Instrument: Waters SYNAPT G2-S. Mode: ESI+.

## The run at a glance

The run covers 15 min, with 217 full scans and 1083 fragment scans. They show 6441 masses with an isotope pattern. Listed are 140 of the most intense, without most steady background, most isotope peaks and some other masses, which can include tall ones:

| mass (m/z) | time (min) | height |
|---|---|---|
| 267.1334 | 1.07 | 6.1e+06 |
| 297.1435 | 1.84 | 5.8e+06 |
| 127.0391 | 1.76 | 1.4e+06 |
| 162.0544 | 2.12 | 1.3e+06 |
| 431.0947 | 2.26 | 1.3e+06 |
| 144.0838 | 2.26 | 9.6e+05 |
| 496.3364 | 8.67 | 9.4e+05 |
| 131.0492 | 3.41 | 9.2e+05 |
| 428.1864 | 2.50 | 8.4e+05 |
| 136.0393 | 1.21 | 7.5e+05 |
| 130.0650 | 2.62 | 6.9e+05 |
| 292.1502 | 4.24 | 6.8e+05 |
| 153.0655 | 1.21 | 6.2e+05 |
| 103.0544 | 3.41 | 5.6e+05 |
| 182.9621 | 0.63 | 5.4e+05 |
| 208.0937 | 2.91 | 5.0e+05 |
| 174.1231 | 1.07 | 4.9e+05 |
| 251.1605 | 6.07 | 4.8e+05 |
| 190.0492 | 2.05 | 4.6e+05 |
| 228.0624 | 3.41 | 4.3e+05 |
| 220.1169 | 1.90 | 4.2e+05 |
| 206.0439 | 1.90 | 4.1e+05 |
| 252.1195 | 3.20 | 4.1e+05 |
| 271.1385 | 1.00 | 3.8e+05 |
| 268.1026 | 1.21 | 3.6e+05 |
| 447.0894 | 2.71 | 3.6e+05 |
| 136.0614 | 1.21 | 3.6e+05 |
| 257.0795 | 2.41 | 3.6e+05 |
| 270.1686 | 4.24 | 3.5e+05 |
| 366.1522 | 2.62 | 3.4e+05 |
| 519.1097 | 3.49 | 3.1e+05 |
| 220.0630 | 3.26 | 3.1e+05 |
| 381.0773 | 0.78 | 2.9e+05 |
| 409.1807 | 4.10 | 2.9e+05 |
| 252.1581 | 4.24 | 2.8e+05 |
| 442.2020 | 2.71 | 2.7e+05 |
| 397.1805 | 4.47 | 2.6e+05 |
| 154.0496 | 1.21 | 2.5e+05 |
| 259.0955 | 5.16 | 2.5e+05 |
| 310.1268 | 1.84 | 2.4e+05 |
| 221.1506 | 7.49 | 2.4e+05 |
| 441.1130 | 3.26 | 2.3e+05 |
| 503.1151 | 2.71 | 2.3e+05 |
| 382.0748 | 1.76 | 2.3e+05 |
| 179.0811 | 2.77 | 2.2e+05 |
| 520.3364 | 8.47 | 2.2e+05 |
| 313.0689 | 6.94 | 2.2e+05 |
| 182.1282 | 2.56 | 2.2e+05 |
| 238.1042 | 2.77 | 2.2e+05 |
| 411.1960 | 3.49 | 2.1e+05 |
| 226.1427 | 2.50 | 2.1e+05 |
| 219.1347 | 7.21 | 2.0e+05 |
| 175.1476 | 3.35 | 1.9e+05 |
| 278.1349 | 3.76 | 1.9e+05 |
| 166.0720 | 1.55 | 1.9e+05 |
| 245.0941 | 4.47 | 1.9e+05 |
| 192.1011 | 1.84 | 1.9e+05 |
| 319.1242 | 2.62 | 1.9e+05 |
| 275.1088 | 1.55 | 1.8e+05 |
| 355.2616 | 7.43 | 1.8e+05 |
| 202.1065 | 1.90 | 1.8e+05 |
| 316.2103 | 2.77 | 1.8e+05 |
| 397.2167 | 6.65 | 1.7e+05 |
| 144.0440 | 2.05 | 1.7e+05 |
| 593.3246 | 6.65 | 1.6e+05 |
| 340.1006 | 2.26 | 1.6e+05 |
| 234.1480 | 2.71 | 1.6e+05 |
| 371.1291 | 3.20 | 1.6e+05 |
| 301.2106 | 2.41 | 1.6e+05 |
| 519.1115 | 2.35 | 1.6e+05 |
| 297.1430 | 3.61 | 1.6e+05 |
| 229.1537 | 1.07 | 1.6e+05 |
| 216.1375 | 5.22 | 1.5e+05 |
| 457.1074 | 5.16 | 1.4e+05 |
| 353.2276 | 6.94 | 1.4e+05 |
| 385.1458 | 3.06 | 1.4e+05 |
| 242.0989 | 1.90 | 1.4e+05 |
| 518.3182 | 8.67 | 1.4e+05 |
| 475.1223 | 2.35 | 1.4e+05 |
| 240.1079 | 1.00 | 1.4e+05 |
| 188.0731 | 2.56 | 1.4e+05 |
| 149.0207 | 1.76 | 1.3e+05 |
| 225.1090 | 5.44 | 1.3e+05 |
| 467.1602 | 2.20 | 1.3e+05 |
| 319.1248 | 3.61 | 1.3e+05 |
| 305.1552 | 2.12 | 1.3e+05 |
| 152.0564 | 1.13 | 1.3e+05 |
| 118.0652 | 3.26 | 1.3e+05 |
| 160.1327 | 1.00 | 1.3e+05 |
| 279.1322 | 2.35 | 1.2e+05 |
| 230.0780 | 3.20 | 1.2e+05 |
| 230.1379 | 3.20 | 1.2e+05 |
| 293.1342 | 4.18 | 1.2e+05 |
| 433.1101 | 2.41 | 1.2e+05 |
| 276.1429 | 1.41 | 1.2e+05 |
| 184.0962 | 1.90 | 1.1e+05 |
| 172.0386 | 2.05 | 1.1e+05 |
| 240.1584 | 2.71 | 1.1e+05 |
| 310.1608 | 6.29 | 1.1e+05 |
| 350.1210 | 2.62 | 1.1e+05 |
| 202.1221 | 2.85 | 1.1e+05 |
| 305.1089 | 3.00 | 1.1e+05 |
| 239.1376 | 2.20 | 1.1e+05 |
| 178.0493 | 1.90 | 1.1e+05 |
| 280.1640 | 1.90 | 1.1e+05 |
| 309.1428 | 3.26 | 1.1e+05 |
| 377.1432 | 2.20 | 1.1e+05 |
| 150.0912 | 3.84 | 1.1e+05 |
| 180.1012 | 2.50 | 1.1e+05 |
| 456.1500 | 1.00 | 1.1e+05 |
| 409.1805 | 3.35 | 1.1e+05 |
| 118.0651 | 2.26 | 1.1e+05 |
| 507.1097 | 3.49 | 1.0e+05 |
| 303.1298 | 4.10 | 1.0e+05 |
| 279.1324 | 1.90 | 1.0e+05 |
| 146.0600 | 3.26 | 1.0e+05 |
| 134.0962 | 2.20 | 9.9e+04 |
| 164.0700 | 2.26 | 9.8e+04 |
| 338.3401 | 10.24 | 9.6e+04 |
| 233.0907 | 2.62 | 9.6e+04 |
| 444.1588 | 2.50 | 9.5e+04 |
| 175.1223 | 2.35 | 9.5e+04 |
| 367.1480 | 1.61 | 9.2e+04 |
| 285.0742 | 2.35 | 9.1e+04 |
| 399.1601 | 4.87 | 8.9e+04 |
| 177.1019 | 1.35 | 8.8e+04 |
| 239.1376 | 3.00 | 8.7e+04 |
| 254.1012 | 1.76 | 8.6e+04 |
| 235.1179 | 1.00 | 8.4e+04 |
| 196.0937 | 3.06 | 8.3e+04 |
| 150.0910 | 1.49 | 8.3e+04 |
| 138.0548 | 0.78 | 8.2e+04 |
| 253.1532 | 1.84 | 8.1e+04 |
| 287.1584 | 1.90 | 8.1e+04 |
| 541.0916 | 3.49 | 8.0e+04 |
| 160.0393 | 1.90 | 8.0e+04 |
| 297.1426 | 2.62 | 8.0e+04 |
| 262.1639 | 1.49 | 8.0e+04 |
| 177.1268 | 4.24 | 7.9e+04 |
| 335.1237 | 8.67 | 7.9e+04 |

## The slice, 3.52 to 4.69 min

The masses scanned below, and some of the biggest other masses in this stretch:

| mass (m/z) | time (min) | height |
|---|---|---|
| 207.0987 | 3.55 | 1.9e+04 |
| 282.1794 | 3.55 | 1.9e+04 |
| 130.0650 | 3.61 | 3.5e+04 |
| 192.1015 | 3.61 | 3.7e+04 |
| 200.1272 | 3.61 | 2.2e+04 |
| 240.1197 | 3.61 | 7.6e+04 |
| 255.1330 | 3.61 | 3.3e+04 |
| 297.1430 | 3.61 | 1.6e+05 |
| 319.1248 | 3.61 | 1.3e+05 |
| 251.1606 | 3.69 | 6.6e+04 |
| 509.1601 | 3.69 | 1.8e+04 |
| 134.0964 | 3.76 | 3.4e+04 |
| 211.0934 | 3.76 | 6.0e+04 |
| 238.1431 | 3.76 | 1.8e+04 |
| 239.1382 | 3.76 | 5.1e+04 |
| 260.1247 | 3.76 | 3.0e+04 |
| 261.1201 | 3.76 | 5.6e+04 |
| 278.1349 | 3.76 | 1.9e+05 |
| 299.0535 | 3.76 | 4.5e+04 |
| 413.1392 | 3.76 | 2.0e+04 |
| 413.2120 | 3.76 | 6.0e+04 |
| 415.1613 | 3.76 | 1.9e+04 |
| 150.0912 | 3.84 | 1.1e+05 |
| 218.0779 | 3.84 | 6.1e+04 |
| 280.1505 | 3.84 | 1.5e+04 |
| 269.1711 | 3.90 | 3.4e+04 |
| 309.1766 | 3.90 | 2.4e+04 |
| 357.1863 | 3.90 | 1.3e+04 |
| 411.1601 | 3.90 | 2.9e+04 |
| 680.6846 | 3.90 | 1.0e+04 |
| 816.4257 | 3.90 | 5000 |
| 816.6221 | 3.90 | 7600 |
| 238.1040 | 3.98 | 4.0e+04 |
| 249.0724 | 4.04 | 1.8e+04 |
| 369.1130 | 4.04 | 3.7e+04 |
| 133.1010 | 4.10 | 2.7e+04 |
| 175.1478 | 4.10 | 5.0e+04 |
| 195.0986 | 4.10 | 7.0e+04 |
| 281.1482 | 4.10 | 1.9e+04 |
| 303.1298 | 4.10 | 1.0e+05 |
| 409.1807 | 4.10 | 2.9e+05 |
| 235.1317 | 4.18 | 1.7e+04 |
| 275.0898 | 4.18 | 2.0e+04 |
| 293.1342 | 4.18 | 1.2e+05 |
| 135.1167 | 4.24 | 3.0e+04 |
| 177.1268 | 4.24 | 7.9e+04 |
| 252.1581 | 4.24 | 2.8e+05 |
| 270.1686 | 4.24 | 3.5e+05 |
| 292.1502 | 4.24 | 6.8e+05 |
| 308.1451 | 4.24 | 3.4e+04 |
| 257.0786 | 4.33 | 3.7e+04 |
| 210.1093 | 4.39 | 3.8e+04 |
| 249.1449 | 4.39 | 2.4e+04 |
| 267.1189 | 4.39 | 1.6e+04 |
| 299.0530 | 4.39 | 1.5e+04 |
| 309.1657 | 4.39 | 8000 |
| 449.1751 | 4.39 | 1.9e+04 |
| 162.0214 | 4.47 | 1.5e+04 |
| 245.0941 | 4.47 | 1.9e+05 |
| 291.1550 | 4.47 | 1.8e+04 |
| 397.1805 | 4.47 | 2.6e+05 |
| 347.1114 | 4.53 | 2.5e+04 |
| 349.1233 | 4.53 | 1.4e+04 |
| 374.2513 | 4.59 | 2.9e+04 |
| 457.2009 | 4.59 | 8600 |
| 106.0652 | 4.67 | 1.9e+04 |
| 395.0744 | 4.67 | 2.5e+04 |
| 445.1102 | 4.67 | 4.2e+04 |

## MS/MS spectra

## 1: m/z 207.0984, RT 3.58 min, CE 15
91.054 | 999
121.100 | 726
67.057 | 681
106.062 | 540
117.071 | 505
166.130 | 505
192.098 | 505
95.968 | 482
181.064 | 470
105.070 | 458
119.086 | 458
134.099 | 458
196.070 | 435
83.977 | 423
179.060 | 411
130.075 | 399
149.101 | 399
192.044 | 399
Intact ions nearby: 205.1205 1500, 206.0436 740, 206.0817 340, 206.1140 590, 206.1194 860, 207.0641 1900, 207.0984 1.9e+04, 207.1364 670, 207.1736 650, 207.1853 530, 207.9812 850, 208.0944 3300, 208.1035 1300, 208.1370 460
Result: Mass differences fit C3H2O3 to 121.100. Formula: undetermined. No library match.

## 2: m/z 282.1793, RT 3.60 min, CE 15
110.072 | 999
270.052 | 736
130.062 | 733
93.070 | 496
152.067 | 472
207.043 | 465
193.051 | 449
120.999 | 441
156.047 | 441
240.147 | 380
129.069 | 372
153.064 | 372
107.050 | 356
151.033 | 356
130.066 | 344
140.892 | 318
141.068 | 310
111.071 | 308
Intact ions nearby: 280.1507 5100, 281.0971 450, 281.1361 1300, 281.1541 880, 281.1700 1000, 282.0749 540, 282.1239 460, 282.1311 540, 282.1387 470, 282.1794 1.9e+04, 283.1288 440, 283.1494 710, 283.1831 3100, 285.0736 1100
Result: Ion formula C14H24N3O3+; adduct and structure open. A better scan would help confirm this. Some main peaks are unassigned, so the spectrum may be mixed.

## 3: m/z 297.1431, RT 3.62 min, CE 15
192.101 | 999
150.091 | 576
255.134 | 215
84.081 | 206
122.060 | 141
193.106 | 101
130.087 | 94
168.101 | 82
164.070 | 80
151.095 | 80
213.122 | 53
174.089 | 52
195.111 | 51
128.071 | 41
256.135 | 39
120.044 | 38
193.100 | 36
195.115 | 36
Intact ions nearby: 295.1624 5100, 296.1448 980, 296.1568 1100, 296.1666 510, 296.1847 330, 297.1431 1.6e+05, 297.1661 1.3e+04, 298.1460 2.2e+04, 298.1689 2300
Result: C14H21N2O5+; most likely C14H20N2O5 as [M+H]+. No structure assigned. (p = 0.90). Likely class: Carboxylic acids and derivatives.
Fragment ions:
- 84.081 = C5H10N+
- 122.060 = C7H8NO+ loss of C7H13NO4
- 128.071 = C6H10NO2+ loss of C8H11NO3
- 130.087 = C6H12NO2+ loss of C8H9NO3
- 150.091 = C9H12NO+ loss of C5H9NO4
- 164.070 = C9H10NO2+ loss of C5H11NO3
- 168.101 = C9H14NO2+ loss of C5H7NO3
- 192.101 = C11H14NO2+ loss of C3H7NO3
- 213.122 = C10H17N2O3+ loss of C4H4O2
- 255.134 = C12H19N2O4+ loss of C2H2O

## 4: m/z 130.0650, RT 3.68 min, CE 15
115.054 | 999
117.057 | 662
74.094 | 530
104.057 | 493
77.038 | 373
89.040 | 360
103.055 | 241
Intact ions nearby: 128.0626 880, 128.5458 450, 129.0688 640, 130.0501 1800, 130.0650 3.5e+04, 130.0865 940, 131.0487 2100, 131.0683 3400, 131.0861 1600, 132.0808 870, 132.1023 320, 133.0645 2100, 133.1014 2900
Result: Best ion formula, uncertain: C9H8N+.

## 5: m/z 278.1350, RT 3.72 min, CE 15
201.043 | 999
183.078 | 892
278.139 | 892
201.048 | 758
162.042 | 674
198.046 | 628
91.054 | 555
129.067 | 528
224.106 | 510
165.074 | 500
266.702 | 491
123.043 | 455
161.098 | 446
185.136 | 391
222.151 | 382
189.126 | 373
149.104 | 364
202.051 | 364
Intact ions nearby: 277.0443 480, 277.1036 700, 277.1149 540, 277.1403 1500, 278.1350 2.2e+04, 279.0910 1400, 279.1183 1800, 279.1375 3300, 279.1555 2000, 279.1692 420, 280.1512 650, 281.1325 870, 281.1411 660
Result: Mass differences fit 3 H2O to 224.106. Small ions: 91.054 C7H7+. Formula: undetermined. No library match.

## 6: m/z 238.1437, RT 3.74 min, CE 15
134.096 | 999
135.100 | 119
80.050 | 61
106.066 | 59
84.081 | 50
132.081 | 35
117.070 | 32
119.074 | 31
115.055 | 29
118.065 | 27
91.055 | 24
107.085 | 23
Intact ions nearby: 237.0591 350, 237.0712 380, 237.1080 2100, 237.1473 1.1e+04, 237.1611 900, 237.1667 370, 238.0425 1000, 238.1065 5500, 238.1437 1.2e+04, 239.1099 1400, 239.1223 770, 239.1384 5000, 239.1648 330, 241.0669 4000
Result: Best ion formula, uncertain: C13H20NO3+. (p = 0.79).
Fragment ions:
- 80.050 = C5H6N+ loss of C8H14O3
- 84.081 = C5H10N+ loss of C8H10O3
- 106.066 = C7H8N+ loss of C6H12O3
- 134.096 = C9H12N+ loss of C4H8O3

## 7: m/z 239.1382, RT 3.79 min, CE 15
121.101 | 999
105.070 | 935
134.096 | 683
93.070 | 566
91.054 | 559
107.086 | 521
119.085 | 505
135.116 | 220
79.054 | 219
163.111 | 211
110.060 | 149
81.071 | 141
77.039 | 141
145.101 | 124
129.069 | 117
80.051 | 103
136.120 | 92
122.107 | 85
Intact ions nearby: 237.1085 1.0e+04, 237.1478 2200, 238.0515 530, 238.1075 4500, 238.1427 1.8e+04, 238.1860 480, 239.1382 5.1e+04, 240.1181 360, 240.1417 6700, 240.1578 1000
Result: C12H19N2O3+; most likely C12H18N2O3 as [M+H]+. No structure assigned. (p = 0.90). Likely class: Carboxylic acids and derivatives. A better scan would help confirm this.
Fragment ions:
- 77.039 = C6H5+ loss of C6H14N2O3
- 79.054 = C6H7+ loss of C6H12N2O3
- 81.071 = C6H9+ loss of C6H10N2O3
- 91.054 = C7H7+ loss of C5H12N2O3
- 93.070 = C7H9+ loss of C5H10N2O3
- 105.070 = C8H9+ loss of C4H10N2O3
- 107.086 = C8H11+ loss of C4H8N2O3
- 110.060 = C6H8NO+ loss of C6H11NO2
- 119.085 = C9H11+ loss of C3H8N2O3
- 121.101 = C9H13+ loss of C3H6N2O3
- 129.069 = C10H9+
- 134.096 = C9H12N+ loss of C3H7NO3
- 135.116 = C10H15+ loss of C2H4N2O3
- 145.101 = C11H13+ loss of CH6N2O3
- 163.111 = C11H15O+ loss of CH4N2O2
Candidates for C12H18N2O3 [M+H]+, with the chance of each:
- CC(=O)NC(CCCCn1cccc1)C(=O)O (in silico): 0.19
- something else: 0.81

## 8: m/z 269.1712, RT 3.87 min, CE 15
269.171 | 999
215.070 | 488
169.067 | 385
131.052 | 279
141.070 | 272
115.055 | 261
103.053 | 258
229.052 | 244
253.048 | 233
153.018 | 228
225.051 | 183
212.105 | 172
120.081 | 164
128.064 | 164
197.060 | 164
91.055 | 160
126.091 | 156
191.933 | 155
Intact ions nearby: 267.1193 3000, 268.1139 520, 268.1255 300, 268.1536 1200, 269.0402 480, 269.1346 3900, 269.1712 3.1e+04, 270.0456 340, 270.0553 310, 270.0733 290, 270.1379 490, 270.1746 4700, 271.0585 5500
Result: Small ions: 91.055 C7H7+. Formula: undetermined. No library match.

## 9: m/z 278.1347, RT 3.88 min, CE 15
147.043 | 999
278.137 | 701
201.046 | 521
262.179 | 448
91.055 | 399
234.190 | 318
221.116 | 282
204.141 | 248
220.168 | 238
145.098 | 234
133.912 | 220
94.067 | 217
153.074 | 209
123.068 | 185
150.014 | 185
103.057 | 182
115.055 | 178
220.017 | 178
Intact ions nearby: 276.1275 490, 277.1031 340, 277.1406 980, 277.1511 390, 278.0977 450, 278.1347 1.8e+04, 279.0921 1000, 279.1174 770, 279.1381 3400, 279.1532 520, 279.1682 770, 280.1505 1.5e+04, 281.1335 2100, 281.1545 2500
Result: Small ions: 91.055 C7H7+. Formula: undetermined. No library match.

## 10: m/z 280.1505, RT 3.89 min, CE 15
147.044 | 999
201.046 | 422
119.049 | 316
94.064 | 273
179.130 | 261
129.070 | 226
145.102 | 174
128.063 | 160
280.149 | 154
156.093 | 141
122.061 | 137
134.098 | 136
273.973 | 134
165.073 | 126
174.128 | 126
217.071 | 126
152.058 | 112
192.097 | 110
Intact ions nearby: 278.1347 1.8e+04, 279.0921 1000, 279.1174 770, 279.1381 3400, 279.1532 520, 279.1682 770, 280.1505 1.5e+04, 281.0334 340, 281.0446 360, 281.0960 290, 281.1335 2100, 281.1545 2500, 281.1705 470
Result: Small ions: 122.061 C7H8NO+. Formula: undetermined. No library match.

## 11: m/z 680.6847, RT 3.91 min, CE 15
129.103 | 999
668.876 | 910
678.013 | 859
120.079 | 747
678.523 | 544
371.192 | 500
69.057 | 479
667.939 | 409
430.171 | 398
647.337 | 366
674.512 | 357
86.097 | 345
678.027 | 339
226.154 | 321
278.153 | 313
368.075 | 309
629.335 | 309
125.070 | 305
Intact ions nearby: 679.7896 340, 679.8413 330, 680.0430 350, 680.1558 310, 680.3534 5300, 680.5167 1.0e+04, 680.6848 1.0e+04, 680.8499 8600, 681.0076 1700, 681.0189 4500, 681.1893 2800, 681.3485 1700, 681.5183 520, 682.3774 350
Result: Small ions: 86.097 C5H12N+. Formula: undetermined. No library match. The spectrum may be mixed.

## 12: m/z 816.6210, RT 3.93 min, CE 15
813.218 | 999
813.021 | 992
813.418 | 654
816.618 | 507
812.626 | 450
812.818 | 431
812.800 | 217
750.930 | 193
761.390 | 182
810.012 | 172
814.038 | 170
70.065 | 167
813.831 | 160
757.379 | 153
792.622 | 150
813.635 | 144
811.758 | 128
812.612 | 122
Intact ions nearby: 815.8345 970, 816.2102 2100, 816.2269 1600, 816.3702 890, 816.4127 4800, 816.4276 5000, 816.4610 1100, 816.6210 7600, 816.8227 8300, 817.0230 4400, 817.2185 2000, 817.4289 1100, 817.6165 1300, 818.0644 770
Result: Small ions: 70.065 C4H8N+. Formula: undetermined. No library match. The spectrum may be mixed.

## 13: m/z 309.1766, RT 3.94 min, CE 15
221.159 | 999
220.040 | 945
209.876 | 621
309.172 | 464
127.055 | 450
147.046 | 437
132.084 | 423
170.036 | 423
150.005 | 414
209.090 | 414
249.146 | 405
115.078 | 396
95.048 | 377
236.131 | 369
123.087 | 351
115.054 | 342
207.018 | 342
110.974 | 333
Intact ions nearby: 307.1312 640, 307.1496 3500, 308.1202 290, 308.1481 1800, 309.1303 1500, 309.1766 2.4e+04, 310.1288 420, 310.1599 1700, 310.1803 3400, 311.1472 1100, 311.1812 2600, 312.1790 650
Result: Formula: undetermined. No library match.

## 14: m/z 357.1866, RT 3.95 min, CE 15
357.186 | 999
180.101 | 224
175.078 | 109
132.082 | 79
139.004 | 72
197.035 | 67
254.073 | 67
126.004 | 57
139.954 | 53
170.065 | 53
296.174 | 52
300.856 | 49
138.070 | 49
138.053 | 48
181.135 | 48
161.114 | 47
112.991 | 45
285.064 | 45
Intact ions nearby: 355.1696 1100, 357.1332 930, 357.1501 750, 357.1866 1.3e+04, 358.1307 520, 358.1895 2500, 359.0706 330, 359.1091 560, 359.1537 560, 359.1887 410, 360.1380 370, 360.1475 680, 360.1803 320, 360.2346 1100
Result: Formula: undetermined. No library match.

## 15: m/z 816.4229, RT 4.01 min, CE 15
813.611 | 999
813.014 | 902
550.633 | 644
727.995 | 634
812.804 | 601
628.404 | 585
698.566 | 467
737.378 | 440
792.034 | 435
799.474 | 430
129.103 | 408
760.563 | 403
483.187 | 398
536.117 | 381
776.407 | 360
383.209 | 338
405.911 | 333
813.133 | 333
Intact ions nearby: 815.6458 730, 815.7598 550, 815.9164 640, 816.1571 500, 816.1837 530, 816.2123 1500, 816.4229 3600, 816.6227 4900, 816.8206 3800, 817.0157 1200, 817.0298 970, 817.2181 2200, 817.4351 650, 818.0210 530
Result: Small ions: 129.103 C6H13N2O+. Formula: undetermined. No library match. The spectrum may be mixed.

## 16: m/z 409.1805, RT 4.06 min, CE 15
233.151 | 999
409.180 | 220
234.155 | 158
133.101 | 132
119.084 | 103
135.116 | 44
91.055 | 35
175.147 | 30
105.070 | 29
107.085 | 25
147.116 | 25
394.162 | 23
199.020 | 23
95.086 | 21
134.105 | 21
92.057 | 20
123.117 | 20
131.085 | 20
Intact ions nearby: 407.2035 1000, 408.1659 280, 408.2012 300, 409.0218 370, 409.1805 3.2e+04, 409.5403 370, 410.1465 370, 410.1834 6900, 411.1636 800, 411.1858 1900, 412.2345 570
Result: C19H30NaO8+; most likely C19H30O8 as [M+Na]+. No structure assigned. (p = 0.93).
Fragment ions:
- 119.084 = C9H11+
- 133.101 = C10H13+
- 135.116 = C10H15+
- 233.151 = C13H22NaO2+ loss of C6H8O6
- 409.180 = precursor

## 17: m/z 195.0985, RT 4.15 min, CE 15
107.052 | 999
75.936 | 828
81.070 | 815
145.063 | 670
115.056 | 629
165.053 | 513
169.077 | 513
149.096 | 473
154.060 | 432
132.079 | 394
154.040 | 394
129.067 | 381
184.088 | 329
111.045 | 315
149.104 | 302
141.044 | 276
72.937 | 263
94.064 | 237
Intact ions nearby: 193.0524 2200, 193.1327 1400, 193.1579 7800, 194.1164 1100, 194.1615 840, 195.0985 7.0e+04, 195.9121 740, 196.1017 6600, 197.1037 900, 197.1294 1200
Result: Small ions: 81.070 C6H9+. Formula: undetermined. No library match.

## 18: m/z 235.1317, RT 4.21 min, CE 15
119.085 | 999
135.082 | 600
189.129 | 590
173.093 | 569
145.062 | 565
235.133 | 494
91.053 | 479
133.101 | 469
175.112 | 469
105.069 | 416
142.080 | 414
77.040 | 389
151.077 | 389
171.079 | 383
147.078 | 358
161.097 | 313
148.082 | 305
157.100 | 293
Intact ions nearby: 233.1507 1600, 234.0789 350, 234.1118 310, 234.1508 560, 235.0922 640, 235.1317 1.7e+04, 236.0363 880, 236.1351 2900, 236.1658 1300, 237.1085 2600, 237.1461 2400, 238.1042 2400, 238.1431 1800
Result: Ion formula C14H19O3+; adduct and structure open.

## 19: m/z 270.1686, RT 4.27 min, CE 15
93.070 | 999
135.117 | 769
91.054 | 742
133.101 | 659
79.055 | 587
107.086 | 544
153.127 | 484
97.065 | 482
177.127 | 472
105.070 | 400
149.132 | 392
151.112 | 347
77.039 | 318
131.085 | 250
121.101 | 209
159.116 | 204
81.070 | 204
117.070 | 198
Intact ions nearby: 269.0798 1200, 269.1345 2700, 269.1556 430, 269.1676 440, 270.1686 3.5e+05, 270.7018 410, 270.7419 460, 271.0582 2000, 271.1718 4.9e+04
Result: Ion formula C14H24NO4+; adduct and structure open. (p = 0.99). Likely class: Carboxylic acids and derivatives.
Fragment ions:
- 77.039 = C6H5+ loss of C8H19NO4
- 79.055 = C6H7+ loss of C8H17NO4
- 81.070 = C6H9+ loss of C8H15NO4
- 91.054 = C7H7+ loss of C7H17NO4
- 93.070 = C7H9+ loss of C7H15NO4
- 97.065 = C6H9O+ loss of C8H15NO3
- 105.070 = C8H9+ loss of C6H15NO4
- 107.086 = C8H11+ loss of C6H13NO4
- 117.070 = C9H9+
- 121.101 = C9H13+ loss of C5H11NO4
- 131.085 = C10H11+
- 133.101 = C10H13+ loss of C4H11NO4
- 135.117 = C10H15+ loss of C4H9NO4
- 149.132 = C11H17+ loss of C3H7NO4
- 151.112 = C10H15O+ loss of C4H9NO3
- 153.127 = C10H17O+ loss of C4H7NO3
- 159.116 = C12H15+
- 177.127 = C12H17O+ loss of C2H7NO3

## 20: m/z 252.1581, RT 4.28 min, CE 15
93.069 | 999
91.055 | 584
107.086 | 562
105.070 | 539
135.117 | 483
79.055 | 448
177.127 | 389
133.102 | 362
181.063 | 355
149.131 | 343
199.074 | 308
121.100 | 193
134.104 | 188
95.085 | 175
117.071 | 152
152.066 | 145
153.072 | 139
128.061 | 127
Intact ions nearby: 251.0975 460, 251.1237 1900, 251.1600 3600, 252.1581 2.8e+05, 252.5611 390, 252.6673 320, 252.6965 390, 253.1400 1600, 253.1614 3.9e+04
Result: Comes out with scan 19, and the two masses fit one molecule, C14H23NO4, as [M+H]+ there and [M+H-H2O]+ here. The ion is then C14H22NO3+.
Fragment ions:
- 91.055 = C7H7+ loss of C7H15NO3
- 93.069 = C7H9+ loss of C7H13NO3
- 95.085 = C7H11+ loss of C7H11NO3
- 105.070 = C8H9+ loss of C6H13NO3
- 107.086 = C8H11+ loss of C6H11NO3
- 121.100 = C9H13+ loss of C5H9NO3
- 128.061 = C10H8+•
- 133.102 = C10H13+ loss of C4H9NO3
- 135.117 = C10H15+ loss of C4H7NO3
- 149.131 = C11H17+ loss of C3H5NO3
- 177.127 = C12H17O+ loss of C2H5NO2

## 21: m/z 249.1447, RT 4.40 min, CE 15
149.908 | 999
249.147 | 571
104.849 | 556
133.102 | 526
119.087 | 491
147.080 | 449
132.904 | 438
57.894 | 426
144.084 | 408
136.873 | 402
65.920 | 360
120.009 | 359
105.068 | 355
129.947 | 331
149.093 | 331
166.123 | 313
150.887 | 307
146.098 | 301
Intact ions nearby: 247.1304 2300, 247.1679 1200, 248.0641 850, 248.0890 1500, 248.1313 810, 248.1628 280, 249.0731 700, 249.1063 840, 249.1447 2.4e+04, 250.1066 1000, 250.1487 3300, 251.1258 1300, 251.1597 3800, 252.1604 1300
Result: Formula: undetermined. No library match.

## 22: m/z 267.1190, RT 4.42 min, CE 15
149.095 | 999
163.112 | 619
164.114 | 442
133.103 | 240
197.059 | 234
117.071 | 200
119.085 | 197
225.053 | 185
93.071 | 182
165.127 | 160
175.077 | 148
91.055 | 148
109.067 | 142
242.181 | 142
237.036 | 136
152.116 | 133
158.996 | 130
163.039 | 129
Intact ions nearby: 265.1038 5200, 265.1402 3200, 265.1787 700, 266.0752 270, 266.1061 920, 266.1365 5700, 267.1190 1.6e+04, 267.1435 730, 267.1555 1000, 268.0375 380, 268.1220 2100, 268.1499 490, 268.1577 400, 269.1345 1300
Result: Best ion formula, uncertain: C12H20NaO5+. The call may need more than this one scan.

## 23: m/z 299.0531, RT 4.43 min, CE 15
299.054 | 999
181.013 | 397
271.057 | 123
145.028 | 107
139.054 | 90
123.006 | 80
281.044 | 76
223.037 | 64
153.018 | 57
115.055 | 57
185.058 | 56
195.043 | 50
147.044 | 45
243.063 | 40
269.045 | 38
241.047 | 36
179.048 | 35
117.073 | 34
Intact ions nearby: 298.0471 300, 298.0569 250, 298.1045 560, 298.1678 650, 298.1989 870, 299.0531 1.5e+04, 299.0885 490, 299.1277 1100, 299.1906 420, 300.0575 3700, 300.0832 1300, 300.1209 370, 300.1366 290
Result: C16H11O6+; most likely C16H10O6 as [M+H]+. No structure assigned. (p = 0.96).
Fragment ions:
- 115.055 = C9H7+ loss of C7H4O6
- 139.054 = C11H7+ loss of C5H4O6
- 145.028 = C9H5O2+ loss of C7H6O4
- 147.044 = C9H7O2+ loss of C7H4O4
- 153.018 = C7H5O4+ loss of C9H6O2
- 179.048 = C13H7O+ loss of C3H4O5
- 181.013 = C8H5O5+ loss of C8H6O
- 185.058 = C12H9O2+ loss of C4H2O4
- 195.043 = C13H7O2+ loss of C3H4O4
- 243.063 = C14H11O4+ loss of C2O2
- 269.045 = C15H9O5+ loss of CH2O
- 281.044 = C16H9O5+ loss of H2O
- 299.054 = precursor
Candidates for C16H10O6 [M+H]+, with the chance of each:
- Irisone B, O=c1c(-c2ccccc2O)coc2cc3c(c(O)c12)OCO3: 0.13
- something else: 0.87

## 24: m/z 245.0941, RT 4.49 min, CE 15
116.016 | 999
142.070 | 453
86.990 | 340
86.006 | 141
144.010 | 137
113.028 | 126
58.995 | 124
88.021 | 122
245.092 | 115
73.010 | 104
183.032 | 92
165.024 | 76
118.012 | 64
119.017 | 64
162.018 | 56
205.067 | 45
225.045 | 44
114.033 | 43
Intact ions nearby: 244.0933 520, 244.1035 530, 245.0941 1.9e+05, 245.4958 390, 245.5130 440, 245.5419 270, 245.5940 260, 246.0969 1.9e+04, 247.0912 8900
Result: Best ion formula, uncertain: C10H17N2O3S+. (p = 0.61). Likely class: Carboxylic acids and derivatives.
Fragment ions:
- 58.995 = C2H3S+ loss of C8H14N2O3
- 73.010 = C3H5S+ loss of C7H12N2O3
- 86.006 = C3H4NS+ loss of C7H13NO3
- 86.990 = C3H3OS+ loss of C7H14N2O2
- 88.021 = C3H6NS+ loss of C7H11NO3
- 116.016 = C4H6NOS+ loss of C6H11NO2
- 119.017 = C4H7O2S+ loss of C6H10N2O
- 245.092 = precursor
Candidates for C10H16N2O3S [M+H]+, with the chance of each:
- CCC(C)C1=NC(C(=O)NCC(=O)O)CS1 (in silico): 0.12
- something else: 0.88

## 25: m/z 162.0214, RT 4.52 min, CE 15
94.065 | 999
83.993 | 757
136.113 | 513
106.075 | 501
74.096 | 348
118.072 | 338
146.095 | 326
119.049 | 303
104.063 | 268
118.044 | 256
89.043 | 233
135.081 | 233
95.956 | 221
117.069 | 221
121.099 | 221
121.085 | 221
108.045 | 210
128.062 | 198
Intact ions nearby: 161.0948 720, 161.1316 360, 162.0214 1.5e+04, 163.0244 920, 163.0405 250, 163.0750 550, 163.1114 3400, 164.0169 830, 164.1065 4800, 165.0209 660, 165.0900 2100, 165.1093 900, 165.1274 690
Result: Formula: undetermined. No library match.

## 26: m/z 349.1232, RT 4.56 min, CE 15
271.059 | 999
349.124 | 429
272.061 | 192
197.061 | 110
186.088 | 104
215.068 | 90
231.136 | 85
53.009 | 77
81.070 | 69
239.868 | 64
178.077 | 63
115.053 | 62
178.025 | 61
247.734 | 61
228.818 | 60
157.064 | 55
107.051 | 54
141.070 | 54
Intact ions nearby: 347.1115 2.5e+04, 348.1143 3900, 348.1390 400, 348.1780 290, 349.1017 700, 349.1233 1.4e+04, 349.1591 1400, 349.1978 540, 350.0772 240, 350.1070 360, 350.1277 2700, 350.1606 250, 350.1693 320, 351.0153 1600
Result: Small ions: 141.070 C11H9+, 81.070 C6H9+. Formula: undetermined. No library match.

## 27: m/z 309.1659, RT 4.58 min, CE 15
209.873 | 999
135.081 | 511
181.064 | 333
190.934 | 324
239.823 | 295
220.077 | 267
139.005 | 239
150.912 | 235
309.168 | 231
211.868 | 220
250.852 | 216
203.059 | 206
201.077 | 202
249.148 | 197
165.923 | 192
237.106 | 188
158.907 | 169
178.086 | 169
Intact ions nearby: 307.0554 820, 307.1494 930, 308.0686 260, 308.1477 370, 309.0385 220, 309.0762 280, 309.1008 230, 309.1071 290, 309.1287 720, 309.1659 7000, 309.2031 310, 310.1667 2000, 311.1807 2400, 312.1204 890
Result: Mass differences fit C2H4O2 to 249.148. Small ions: 135.081 C9H11O+. Formula: undetermined. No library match.

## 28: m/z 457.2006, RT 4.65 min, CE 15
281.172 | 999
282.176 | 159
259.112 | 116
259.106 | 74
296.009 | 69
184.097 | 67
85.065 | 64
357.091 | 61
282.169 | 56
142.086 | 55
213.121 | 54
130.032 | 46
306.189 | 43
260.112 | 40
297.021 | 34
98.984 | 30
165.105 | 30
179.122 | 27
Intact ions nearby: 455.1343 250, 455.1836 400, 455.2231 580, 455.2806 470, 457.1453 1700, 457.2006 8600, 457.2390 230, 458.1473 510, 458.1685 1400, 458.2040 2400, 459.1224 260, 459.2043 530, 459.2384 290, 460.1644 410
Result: Mass differences fit C6H8O6 to 281.172. Small ions: 85.065 C5H9O+. Formula: undetermined. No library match.

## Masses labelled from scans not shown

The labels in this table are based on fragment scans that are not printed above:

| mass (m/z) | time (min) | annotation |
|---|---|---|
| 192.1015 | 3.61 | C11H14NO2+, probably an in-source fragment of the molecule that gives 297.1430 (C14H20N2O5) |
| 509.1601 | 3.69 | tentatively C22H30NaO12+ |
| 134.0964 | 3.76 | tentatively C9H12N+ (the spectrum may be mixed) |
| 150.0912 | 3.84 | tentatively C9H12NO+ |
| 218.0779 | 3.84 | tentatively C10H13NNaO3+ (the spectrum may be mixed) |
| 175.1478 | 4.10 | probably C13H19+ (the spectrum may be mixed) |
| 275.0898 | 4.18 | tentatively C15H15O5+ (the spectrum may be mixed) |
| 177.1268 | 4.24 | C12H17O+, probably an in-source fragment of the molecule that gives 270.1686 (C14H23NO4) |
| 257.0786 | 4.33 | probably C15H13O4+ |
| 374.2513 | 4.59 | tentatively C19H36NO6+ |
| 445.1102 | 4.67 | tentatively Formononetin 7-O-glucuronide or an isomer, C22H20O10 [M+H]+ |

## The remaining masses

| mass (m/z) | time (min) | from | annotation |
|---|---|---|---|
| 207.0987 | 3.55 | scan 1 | unassigned |
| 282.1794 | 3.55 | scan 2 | probably C14H24N3O3+ (the spectrum may be mixed) |
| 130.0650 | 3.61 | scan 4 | tentatively C9H8N+ |
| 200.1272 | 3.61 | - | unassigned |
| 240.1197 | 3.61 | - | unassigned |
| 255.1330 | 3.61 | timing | probably an in-source fragment of the molecule that gives 297.1430 (C14H20N2O5) |
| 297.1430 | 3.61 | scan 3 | probably C14H20N2O5 [M+H]+ |
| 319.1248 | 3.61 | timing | probably [M+Na]+ of the molecule that gives 297.1430 (C14H20N2O5) |
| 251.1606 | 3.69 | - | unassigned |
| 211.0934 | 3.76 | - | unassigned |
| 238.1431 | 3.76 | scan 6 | tentatively C13H20NO3+ |
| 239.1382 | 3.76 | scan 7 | probably C12H18N2O3 [M+H]+ |
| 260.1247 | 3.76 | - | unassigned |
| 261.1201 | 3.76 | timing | probably [M+Na]+ of the molecule that gives 239.1382 (C12H18N2O3) |
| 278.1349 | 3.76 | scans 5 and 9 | unassigned |
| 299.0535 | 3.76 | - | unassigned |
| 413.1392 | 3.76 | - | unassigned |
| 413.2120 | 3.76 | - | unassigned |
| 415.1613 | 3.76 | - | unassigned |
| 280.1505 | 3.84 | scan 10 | unassigned |
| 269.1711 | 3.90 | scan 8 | unassigned |
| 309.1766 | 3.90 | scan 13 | unassigned |
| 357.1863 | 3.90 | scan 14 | unassigned |
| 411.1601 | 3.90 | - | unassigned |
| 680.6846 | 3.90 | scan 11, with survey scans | probably an isotope peak of 680.3521 |
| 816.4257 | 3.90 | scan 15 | unassigned |
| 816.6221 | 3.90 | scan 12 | unassigned |
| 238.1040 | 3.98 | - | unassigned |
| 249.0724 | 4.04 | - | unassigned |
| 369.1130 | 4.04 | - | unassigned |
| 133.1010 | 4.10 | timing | probably an in-source fragment of the molecule that gives 409.1807 (C19H30O8) |
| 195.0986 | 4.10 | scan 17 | unassigned |
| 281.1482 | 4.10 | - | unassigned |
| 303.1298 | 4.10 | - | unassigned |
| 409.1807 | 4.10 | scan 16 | probably C19H30O8 [M+Na]+ |
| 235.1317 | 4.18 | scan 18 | probably C14H19O3+ |
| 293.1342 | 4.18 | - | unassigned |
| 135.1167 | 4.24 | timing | probably an in-source fragment of the molecule that gives 270.1686 (C14H23NO4) |
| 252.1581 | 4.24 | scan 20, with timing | probably [M+H-H2O]+ of the molecule that gives 270.1686 (C14H23NO4) |
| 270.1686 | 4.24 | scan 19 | C14H24NO4+, which with 292.1502, 252.1581, 135.1167 and 177.1268 fits [M+H]+ of C14H23NO4 |
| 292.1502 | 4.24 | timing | probably [M+Na]+ of the molecule that gives 270.1686 (C14H23NO4) |
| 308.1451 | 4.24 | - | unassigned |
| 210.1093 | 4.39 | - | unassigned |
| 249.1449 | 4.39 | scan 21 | unassigned |
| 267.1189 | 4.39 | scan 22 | tentatively C12H20NaO5+ |
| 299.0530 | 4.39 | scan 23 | probably C16H10O6 [M+H]+ |
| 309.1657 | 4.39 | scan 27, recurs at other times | unassigned (perhaps background, or a peak's tail) |
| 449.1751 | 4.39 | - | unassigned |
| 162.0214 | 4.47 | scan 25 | unassigned |
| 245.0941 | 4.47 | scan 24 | tentatively C10H17N2O3S+ |
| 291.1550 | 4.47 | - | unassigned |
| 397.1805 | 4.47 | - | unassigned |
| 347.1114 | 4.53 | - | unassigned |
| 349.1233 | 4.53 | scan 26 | unassigned |
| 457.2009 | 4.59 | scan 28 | unassigned |
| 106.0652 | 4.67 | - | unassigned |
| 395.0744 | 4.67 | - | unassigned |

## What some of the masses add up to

- At 3.61 min, 4 masses probably come from one molecule, C14H20N2O5: 297.1430 [M+H]+, 319.1248 [M+Na]+, 192.1015 fragment and 255.1330 fragment.
- At 3.76 min, 2 masses probably come from one molecule, C12H18N2O3: 239.1382 [M+H]+ and 261.1201 [M+Na]+.
- At 4.10 min, 2 masses probably come from one molecule, C19H30O8: 409.1807 [M+Na]+ and 133.1010 fragment.
- At 4.24 min, 5 masses probably come from one molecule, C14H23NO4: 270.1686 [M+H]+, 292.1502 [M+Na]+, 252.1581 [M+H-H2O]+, 135.1167 fragment and 177.1268 fragment.